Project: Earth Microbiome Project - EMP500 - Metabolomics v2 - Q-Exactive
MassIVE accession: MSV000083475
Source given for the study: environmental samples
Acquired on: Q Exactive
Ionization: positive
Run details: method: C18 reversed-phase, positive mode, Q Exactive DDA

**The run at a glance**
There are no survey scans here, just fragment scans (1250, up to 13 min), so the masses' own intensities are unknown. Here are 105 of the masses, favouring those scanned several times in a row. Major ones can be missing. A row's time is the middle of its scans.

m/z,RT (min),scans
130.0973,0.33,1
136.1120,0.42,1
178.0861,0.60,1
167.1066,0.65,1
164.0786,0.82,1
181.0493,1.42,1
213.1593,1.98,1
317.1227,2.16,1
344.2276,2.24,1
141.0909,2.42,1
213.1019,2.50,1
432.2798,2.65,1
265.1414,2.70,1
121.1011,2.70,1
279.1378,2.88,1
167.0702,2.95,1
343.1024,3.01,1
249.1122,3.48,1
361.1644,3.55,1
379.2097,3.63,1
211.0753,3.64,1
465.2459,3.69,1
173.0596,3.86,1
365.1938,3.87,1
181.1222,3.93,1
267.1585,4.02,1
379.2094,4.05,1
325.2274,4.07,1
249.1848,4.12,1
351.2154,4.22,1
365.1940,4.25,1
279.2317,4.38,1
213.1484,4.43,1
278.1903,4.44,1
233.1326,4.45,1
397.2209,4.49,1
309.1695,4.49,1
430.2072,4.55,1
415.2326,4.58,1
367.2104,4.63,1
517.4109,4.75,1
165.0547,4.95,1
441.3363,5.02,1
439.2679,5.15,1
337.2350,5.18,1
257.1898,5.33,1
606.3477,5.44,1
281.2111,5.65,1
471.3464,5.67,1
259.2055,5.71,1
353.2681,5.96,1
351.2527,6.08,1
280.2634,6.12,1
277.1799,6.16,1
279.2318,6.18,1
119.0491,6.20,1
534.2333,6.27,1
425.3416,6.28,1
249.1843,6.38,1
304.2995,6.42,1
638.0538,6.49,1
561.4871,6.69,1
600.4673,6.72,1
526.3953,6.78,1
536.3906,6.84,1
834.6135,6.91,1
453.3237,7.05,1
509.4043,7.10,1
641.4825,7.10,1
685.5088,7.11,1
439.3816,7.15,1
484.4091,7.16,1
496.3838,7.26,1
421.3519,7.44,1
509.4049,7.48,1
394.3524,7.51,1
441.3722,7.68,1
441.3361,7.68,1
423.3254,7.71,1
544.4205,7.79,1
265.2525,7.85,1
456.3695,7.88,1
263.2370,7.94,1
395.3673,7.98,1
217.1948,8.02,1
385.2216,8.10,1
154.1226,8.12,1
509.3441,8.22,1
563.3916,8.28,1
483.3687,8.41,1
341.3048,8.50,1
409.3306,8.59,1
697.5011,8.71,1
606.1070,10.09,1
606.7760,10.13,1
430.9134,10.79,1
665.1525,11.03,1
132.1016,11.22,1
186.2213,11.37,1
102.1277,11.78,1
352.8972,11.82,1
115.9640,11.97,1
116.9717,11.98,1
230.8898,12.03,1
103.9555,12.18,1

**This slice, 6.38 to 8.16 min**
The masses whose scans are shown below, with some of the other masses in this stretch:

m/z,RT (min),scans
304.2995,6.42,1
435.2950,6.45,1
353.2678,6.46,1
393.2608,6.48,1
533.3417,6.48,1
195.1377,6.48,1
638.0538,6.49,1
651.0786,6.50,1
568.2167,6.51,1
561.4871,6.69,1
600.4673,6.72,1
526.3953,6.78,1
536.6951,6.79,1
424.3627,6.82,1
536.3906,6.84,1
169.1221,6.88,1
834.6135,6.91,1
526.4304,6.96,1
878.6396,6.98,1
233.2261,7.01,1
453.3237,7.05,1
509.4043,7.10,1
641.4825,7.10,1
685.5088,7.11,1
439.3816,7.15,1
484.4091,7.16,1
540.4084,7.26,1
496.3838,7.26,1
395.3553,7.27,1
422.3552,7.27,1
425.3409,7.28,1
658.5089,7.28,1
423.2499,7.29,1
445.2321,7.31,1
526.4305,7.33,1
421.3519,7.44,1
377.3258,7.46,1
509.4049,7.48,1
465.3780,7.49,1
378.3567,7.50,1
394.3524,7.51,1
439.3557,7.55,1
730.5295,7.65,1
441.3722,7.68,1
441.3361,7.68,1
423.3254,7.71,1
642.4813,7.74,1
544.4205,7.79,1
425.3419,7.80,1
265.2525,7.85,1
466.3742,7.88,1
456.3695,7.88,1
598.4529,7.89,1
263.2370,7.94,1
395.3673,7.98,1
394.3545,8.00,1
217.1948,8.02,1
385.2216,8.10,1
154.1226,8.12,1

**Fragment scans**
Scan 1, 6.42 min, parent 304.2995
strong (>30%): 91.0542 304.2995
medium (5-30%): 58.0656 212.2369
The ion is C21H38N+. Class: Benzene and substituted derivatives.
Peak formulas, by exact mass:
- 304.2995 C21H38N+ precursor
- 212.2369 C14H30N+
- 91.0542 C7H7+
- 58.0656 C3H8N+

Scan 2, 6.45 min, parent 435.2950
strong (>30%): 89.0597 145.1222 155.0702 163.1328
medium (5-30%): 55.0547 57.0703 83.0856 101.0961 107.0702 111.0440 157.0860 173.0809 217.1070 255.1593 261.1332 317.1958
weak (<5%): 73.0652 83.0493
C22H42O8, seen as [M+H]+. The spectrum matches Bis[2-(2-butoxyethoxy)ethyl] hexandioate, C(CCCC(=O)OCCOCCOCCCC)C(=O)OCCOCCOCCCC (MSI level 2).
Peak formulas, by exact mass:
- 317.1958 C16H29O6+ (*CCOC(=O)CCCCC(=O)OCCOCCOCCCC)
- 261.1332 C12H21O6+
- 217.1070 C10H17O5+
- 173.0809 C8H13O4+
- 163.1328 C8H19O3+ (*OCCOCCOCCCC)
- 157.0860 C8H13O3+
- 155.0702 C8H11O3+
- 145.1222 C8H17O2+ (*CCOCCOCCCC)
- 111.0440 C6H7O2+
- 107.0702 C4H11O3+
- 101.0961 C6H13O+ (*CCOCCCC)
- 89.0597 C4H9O2+
- 83.0856 C6H11+
- 83.0493 C5H7O+
- 73.0652 C4H9O+ (*OCCCC)
- 57.0703 C4H9+ (*CCCC)
- 55.0547 C4H7+

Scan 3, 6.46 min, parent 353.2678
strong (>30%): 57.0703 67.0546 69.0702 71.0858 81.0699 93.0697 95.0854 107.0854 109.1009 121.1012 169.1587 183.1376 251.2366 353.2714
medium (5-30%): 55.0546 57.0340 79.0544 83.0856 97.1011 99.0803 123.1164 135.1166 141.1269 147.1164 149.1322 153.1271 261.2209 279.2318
The ion is C21H37O4+.
Peak formulas, by exact mass:
- 353.2714 C21H37O4+ precursor
- 279.2318 C18H31O2+
- 261.2209 C18H29O+
- 251.2366 C17H31O+
- 183.1376 C11H19O2+
- 169.1587 C11H21O+
- 153.1271 C10H17O+
- 149.1322 C11H17+
- 147.1164 C11H15+
- 141.1269 C9H17O+
- 135.1166 C10H15+
- 123.1164 C9H15+
- 121.1012 C9H13+
- 109.1009 C8H13+
- 107.0854 C8H11+
- 99.0803 C6H11O+
- 97.1011 C7H13+
- 95.0854 C7H11+
- 93.0697 C7H9+
- 83.0856 C6H11+
- 81.0699 C6H9+
- 79.0544 C6H7+
- 71.0858 C5H11+
- 69.0702 C5H9+
- 67.0546 C5H7+
- 57.0703 C4H9+
- 57.0340 C3H5O+
- 55.0546 C4H7+

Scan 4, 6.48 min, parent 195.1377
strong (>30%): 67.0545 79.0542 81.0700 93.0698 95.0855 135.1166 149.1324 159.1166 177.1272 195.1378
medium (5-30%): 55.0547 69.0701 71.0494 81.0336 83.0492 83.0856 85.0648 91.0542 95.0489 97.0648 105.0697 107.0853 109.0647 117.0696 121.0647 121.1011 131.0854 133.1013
The ion is C12H19O2+.
Peak formulas, by exact mass:
- 195.1378 C12H19O2+ precursor
- 177.1272 C12H17O+
- 159.1166 C12H15+
- 149.1324 C11H17+
- 135.1166 C10H15+
- 133.1013 C10H13+
- 131.0854 C10H11+
- 121.1011 C9H13+
- 121.0647 C8H9O+
- 117.0696 C9H9+
- 109.0647 C7H9O+
- 107.0853 C8H11+
- 105.0697 C8H9+
- 97.0648 C6H9O+
- 95.0855 C7H11+
- 95.0489 C6H7O+
- 93.0698 C7H9+
- 91.0542 C7H7+
- 85.0648 C5H9O+
- 83.0856 C6H11+
- 83.0492 C5H7O+
- 81.0700 C6H9+
- 81.0336 C5H5O+
- 79.0542 C6H7+
- 71.0494 C4H7O+
- 69.0701 C5H9+
- 67.0545 C5H7+
- 55.0547 C4H7+

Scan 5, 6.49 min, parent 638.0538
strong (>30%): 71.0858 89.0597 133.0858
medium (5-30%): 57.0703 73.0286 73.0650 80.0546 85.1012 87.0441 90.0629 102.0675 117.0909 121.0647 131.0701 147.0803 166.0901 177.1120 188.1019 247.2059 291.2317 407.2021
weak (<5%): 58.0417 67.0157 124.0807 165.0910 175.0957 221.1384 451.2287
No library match. Ranked ion formulas (unconfirmed): C25H21NO17P+ 0.15. Small ions: 133.0858 C6H13O3+, 131.0701 C6H11O3+, 121.0647 C8H9O+, 117.0909 C6H13O2+, 89.0597 C4H9O2+, 87.0441 C4H7O2+, 85.1012 C6H13+, 73.0650 C4H9O+, 73.0286 C3H5O2+, 71.0858 C5H11+, 57.0703 C4H9+.

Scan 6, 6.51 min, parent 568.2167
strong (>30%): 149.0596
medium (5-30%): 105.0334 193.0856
Ion C30H34NO10+, likely [M+NH4]+ of C30H30O10; structure open.
Candidates for C30H30O10 [M+NH4]+, with the chance of each:
- O=C(OCCOCCOC(=O)c1ccccc1C(=O)OCCOCCOC(=O)c1ccccc1)c1ccccc1 (in silico) 0.19
- something else 0.81
Peak formulas, by exact mass:
- 193.0856 C11H13O3+
- 149.0596 C9H9O2+
- 105.0334 C7H5O+

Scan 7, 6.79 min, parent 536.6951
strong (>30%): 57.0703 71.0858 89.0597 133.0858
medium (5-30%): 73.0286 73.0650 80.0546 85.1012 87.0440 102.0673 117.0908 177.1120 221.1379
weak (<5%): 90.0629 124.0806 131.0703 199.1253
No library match. No confident formula. Small ions: 133.0858 C6H13O3+, 117.0908 C6H13O2+, 89.0597 C4H9O2+, 87.0440 C4H7O2+, 85.1012 C6H13+, 73.0650 C4H9O+, 73.0286 C3H5O2+, 71.0858 C5H11+, 57.0703 C4H9+.

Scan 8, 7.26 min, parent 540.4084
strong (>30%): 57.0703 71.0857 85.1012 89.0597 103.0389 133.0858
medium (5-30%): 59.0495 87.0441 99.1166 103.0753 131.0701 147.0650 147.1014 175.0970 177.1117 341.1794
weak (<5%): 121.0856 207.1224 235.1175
[M+NH4]+ of C27H54O9; a weak lead is CCCCCCCCCCCCCOCCOCCOCCOCCOCCOCCOCC(=O)O or something close to it. Class: Carboxylic acids and derivatives.
Peak formulas, by exact mass:
- 341.1794 C14H29O9+
- 235.1175 C10H19O6+
- 207.1224 C9H19O5+
- 177.1117 C8H17O4+
- 175.0970 C8H15O4+
- 147.1014 C7H15O3+
- 147.0650 C6H11O4+
- 133.0858 C6H13O3+
- 131.0701 C6H11O3+
- 121.0856 C5H13O3+
- 103.0753 C5H11O2+
- 103.0389 C4H7O3+
- 99.1166 C7H15+
- 89.0597 C4H9O2+
- 87.0441 C4H7O2+
- 85.1012 C6H13+
- 71.0857 C5H11+
- 59.0495 C3H7O+
- 57.0703 C4H9+

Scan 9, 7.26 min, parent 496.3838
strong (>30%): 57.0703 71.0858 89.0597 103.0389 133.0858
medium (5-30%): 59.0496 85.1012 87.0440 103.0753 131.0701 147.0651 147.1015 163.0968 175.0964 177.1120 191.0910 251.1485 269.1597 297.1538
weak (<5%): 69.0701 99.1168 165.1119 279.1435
[M+NH4]+ of C25H50O8; a weak lead is CCCCCCCCCCCCCOCCOCCOCCOCCOCCOCC(=O)O or something close to it. Class: Carboxylic acids and derivatives.
Peak formulas, by exact mass:
- 297.1538 C12H25O8+
- 269.1597 C11H25O7+
- 251.1485 C11H23O6+
- 191.0910 C8H15O5+
- 177.1120 C8H17O4+
- 175.0964 C8H15O4+
- 165.1119 C7H17O4+
- 163.0968 C7H15O4+
- 147.1015 C7H15O3+
- 147.0651 C6H11O4+
- 133.0858 C6H13O3+
- 131.0701 C6H11O3+
- 103.0753 C5H11O2+
- 103.0389 C4H7O3+
- 99.1168 C7H15+
- 89.0597 C4H9O2+
- 87.0440 C4H7O2+
- 85.1012 C6H13+
- 71.0858 C5H11+
- 69.0701 C5H9+
- 59.0496 C3H7O+
- 57.0703 C4H9+

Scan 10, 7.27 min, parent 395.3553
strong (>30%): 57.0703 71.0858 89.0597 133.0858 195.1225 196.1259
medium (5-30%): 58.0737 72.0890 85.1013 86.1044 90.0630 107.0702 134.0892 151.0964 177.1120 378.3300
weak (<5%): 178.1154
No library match. No confident formula. Small ions: 151.0964 C6H15O4+, 133.0858 C6H13O3+, 107.0702 C4H11O3+, 89.0597 C4H9O2+, 85.1013 C6H13+, 71.0858 C5H11+, 57.0703 C4H9+.

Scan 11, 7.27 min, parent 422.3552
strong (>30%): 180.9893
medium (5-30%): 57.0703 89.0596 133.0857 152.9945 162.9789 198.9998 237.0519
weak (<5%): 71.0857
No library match. No confident formula. Small ions: 133.0857 C6H13O3+, 89.0596 C4H9O2+, 57.0703 C4H9+.

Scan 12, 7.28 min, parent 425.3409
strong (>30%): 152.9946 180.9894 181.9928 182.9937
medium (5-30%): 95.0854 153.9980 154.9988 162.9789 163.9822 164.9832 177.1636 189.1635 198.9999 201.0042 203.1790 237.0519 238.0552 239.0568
The ion is C29H45O2+. A better scan would help confirm this. Some main peaks are unassigned, so the spectrum may be mixed.

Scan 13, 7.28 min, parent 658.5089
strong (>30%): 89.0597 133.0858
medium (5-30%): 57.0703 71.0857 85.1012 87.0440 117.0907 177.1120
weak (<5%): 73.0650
[M+NH4]+ of C33H68O11; a weak lead is C13-Alcohol-10-ethoxylate, CCCCCCCCCCCCCOCCOCCOCCOCCOCCOCCOCCOCCOCCOCCO or something close to it. Class: Organooxygen compounds.
Candidates for C33H68O11 [M+NH4]+, with the chance of each:
- C13-Alcohol-10-ethoxylate, CCCCCCCCCCCCCOCCOCCOCCOCCOCCOCCOCCOCCOCCOCCO 0.38
- CC(C)CCCCCCCCCCOCCOCCOCCOCCOCCOCCOCCOCCOCCOCCO 0.04
- something else 0.58
Peak formulas, by exact mass:
- 177.1120 C8H17O4+
- 133.0858 C6H13O3+
- 117.0907 C6H13O2+
- 89.0597 C4H9O2+
- 87.0440 C4H7O2+
- 85.1012 C6H13+
- 73.0650 C4H9O+
- 71.0857 C5H11+
- 57.0703 C4H9+

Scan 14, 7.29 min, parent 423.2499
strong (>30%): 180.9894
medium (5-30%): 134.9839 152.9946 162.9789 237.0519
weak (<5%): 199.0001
[M+H]+ of C20H39O7P; best candidate, uncertain: dibutyl 2-dibutoxyphosphorylbutanedioate, CCCCOC(=O)CC(C(=O)OCCCC)P(=O)(OCCCC)OCCCC.
Candidates for C20H39O7P [M+H]+, with the chance of each:
- dibutyl 2-dibutoxyphosphorylbutanedioate, CCCCOC(=O)CC(C(=O)OCCCC)P(=O)(OCCCC)OCCCC 0.64
- something else 0.36
Peak formulas, by exact mass:
- 237.0519 C8H14O6P+
- 199.0001 C4H8O7P+
- 180.9894 C4H6O6P+
- 162.9789 C4H4O5P+
- 152.9946 C3H6O5P+
- 134.9839 C3H4O4P+

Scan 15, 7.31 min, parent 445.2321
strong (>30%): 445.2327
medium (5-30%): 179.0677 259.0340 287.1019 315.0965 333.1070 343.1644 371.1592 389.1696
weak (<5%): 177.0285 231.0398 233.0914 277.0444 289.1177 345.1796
Elutes with scan 14, and the two masses fit one molecule, C20H39O7P, as [M+H]+ there and [M+Na]+ here. [M+Na]+ of C20H39O7P; best candidate, uncertain: dibutyl 2-dibutoxyphosphorylbutanedioate, CCCCOC(=O)CC(C(=O)OCCCC)P(=O)(OCCCC)OCCCC.
Candidates for C20H39O7P [M+Na]+, with the chance of each:
- dibutyl 2-dibutoxyphosphorylbutanedioate, CCCCOC(=O)CC(C(=O)OCCCC)P(=O)(OCCCC)OCCCC 0.54
- CC(C)COC(=O)CC(C(=O)OCC(C)C)P(=O)(OCC(C)C)OCC(C)C (in silico) 0.06
- something else 0.40
Peak formulas, by exact mass:
- 445.2327 C20H39NaO7P+ precursor
- 389.1696 C16H31NaO7P+
- 371.1592 C16H29NaO6P+
- 345.1796 C15H31NaO5P+
- 343.1644 C15H29NaO5P+
- 333.1070 C12H23NaO7P+
- 315.0965 C12H21NaO6P+
- 289.1177 C11H23NaO5P+
- 287.1019 C11H21NaO5P+
- 277.0444 C8H15NaO7P+
- 259.0340 C8H13NaO6P+
- 233.0914 C8H19NaO4P+
- 231.0398 C7H13NaO5P+
- 179.0677 C8H12NaO3+
- 177.0285 C4H11NaO4P+

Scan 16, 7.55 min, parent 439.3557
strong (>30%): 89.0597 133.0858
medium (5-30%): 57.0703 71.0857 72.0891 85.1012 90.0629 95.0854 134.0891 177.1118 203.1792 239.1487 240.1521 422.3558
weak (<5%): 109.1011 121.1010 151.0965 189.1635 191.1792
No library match. No confident formula. Small ions: 133.0858 C6H13O3+, 95.0854 C7H11+, 89.0597 C4H9O2+, 85.1012 C6H13+, 71.0857 C5H11+, 57.0703 C4H9+.

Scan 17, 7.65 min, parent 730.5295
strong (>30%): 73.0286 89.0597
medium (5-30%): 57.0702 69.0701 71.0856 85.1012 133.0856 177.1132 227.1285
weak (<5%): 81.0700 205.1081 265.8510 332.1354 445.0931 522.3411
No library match. No confident formula. Small ions: 133.0856 C6H13O3+, 89.0597 C4H9O2+, 85.1012 C6H13+, 73.0286 C3H5O2+, 71.0856 C5H11+, 69.0701 C5H9+, 57.0702 C4H9+.

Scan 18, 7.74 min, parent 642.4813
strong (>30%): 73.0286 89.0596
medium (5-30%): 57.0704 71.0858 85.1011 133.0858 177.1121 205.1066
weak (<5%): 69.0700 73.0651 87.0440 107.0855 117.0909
Ion C32H68NO11+, likely [M+NH4]+ of C32H64O11; structure open.
Candidates for C32H64O11 [M+NH4]+, with the chance of each:
- CCCCCCCCCCCCCOCCOCCOCCOCCOCCOCCOCCOCCOCCOC=O (in silico) 0.15
- CCCCCCCCCCCCCOCCOCCOCCOCCOCCOCCOCCOCCOCCC(=O)O 0.05
- something else 0.80
Peak formulas, by exact mass:
- 205.1066 C9H17O5+
- 177.1121 C8H17O4+
- 133.0858 C6H13O3+
- 117.0909 C6H13O2+
- 107.0855 C8H11+
- 89.0596 C4H9O2+
- 87.0440 C4H7O2+
- 85.1011 C6H13+
- 73.0651 C4H9O+
- 73.0286 C3H5O2+
- 71.0858 C5H11+
- 69.0700 C5H9+
- 57.0704 C4H9+

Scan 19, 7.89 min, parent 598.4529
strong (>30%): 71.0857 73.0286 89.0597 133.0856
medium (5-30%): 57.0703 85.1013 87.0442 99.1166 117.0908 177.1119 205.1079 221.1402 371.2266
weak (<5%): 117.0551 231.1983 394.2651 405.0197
Ion C30H64NO10+, likely [M+NH4]+ of C30H60O10; structure open. Class: Carboxylic acids and derivatives.
Candidates for C30H60O10 [M+NH4]+, with the chance of each:
- CCCCCCCCCCCCCOCCOCCOCCOCCOCCOCCOCCOCCOC=O (in silico) 0.18
- CCCCCCCCCCCCCOCCOCCOCCOCCOCCOCCOCCOCCC(=O)O 0.04
- something else 0.78
Peak formulas, by exact mass:
- 371.2266 C16H35O9+
- 205.1079 C9H17O5+
- 177.1119 C8H17O4+
- 133.0856 C6H13O3+
- 117.0908 C6H13O2+
- 117.0551 C5H9O3+
- 99.1166 C7H15+
- 89.0597 C4H9O2+
- 87.0442 C4H7O2+
- 85.1013 C6H13+
- 73.0286 C3H5O2+
- 71.0857 C5H11+
- 57.0703 C4H9+

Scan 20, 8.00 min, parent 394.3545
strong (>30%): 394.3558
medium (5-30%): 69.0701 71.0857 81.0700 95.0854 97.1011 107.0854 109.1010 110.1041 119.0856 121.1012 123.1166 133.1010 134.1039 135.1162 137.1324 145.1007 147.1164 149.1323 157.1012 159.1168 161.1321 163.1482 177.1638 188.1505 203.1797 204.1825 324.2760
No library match. No confident formula. Small ions: 163.1482 C12H19+, 161.1321 C12H17+, 159.1168 C12H15+, 157.1012 C12H13+, 149.1323 C11H17+, 147.1164 C11H15+, 145.1007 C11H13+, 137.1324 C10H17+, 135.1162 C10H15+, 133.1010 C10H13+, 123.1166 C9H15+, 121.1012 C9H13+, 119.0856 C9H11+, 109.1010 C8H13+, 107.0854 C8H11+, 97.1011 C7H13+, 95.0854 C7H11+, 81.0700 C6H9+, 71.0857 C5H11+, 69.0701 C5H9+.

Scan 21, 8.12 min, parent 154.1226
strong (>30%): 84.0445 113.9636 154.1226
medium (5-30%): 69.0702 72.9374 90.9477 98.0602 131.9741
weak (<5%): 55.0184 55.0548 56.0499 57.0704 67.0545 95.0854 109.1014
The ion is C9H16NO+.

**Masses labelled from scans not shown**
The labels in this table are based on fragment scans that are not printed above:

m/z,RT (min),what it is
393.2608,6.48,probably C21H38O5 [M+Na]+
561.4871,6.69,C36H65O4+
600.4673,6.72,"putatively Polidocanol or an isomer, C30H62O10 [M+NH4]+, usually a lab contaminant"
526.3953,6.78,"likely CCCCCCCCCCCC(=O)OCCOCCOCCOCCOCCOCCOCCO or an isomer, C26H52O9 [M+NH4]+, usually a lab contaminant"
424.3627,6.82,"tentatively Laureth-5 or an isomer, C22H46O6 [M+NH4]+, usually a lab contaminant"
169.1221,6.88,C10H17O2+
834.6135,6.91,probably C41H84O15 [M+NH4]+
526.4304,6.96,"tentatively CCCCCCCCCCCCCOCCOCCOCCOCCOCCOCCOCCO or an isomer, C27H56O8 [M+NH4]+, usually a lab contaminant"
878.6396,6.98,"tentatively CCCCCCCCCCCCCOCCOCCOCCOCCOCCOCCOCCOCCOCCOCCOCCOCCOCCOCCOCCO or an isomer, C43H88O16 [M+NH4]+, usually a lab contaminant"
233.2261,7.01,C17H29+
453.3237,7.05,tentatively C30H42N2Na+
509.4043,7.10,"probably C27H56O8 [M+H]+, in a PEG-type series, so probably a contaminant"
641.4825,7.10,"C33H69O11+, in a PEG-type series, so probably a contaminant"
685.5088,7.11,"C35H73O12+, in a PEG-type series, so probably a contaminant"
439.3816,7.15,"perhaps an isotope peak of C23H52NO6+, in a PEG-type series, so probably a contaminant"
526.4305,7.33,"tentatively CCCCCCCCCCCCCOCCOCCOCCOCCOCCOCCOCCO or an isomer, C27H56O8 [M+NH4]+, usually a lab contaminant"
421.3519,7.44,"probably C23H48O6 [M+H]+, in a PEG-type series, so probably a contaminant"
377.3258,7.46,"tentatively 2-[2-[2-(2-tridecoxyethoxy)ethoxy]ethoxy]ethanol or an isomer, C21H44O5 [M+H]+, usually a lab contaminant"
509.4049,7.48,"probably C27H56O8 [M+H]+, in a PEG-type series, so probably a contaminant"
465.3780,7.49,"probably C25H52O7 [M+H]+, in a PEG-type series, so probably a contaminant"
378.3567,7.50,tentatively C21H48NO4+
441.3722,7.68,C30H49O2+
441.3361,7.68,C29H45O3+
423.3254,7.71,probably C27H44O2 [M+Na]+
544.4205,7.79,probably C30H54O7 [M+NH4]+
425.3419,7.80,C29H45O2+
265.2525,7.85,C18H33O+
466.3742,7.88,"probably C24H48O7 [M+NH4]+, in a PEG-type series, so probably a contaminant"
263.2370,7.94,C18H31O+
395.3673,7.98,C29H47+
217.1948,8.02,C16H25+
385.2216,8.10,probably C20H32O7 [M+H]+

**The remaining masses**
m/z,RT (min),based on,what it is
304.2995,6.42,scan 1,C21H38N+
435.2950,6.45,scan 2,"putatively Bis[2-(2-butoxyethoxy)ethyl] hexandioate, C22H42O8 [M+H]+, usually a lab contaminant"
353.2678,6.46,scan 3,C21H37O4+
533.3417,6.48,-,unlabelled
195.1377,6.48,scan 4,C12H19O2+
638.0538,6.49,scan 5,unlabelled
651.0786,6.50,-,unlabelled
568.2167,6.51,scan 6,probably C30H30O10 [M+NH4]+
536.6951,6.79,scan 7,unlabelled
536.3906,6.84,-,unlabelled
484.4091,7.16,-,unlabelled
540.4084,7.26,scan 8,"tentatively CCCCCCCCCCCCCOCCOCCOCCOCCOCCOCCOCC(=O)O or an isomer, C27H54O9 [M+NH4]+, usually a lab contaminant"
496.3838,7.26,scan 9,"tentatively CCCCCCCCCCCCCOCCOCCOCCOCCOCCOCC(=O)O or an isomer, C25H50O8 [M+NH4]+, usually a lab contaminant"
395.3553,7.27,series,"likely an ethoxylated polymer, in a series with steps of C2H4O"
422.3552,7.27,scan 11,unlabelled
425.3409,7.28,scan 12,probably C29H45O2+ (the spectrum may be mixed)
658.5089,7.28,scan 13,"tentatively C13-Alcohol-10-ethoxylate or an isomer, C33H68O11 [M+NH4]+, usually a lab contaminant"
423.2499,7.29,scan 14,"tentatively dibutyl 2-dibutoxyphosphorylbutanedioate, C20H39O7P [M+H]+, usually a lab contaminant"
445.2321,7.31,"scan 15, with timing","probably [M+Na]+ of the molecule that gives 423.2499 (tentatively dibutyl 2-dibutoxyphosphorylbutanedioate), usually a lab contaminant"
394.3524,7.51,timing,"probably [M+NH4]+ of the molecule that gives 377.3258 (C21H44O5), usually a lab contaminant"
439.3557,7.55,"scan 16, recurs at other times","unlabelled (perhaps background, or a peak's tail)"
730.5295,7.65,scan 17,unlabelled
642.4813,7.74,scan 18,"probably C32H64O11 [M+NH4]+, in a PEG-type series, so probably a contaminant"
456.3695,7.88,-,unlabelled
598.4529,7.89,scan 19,"probably C30H60O10 [M+NH4]+, in a PEG-type series, so probably a contaminant"
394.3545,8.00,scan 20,unlabelled
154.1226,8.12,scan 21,probably C9H16NO+

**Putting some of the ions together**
- At 7.29 min, 2 masses probably come from one molecule, tentatively dibutyl 2-dibutoxyphosphorylbutanedioate (C20H39O7P), usually a lab contaminant: 423.2499 [M+H]+ and 445.2321 [M+Na]+.
- At 7.46 min, 2 masses probably come from one molecule, tentatively 2-[2-[2-(2-tridecoxyethoxy)ethoxy]ethoxy]ethanol or an isomer (C21H44O5), usually a lab contaminant: 377.3258 [M+H]+ and 394.3524 [M+NH4]+.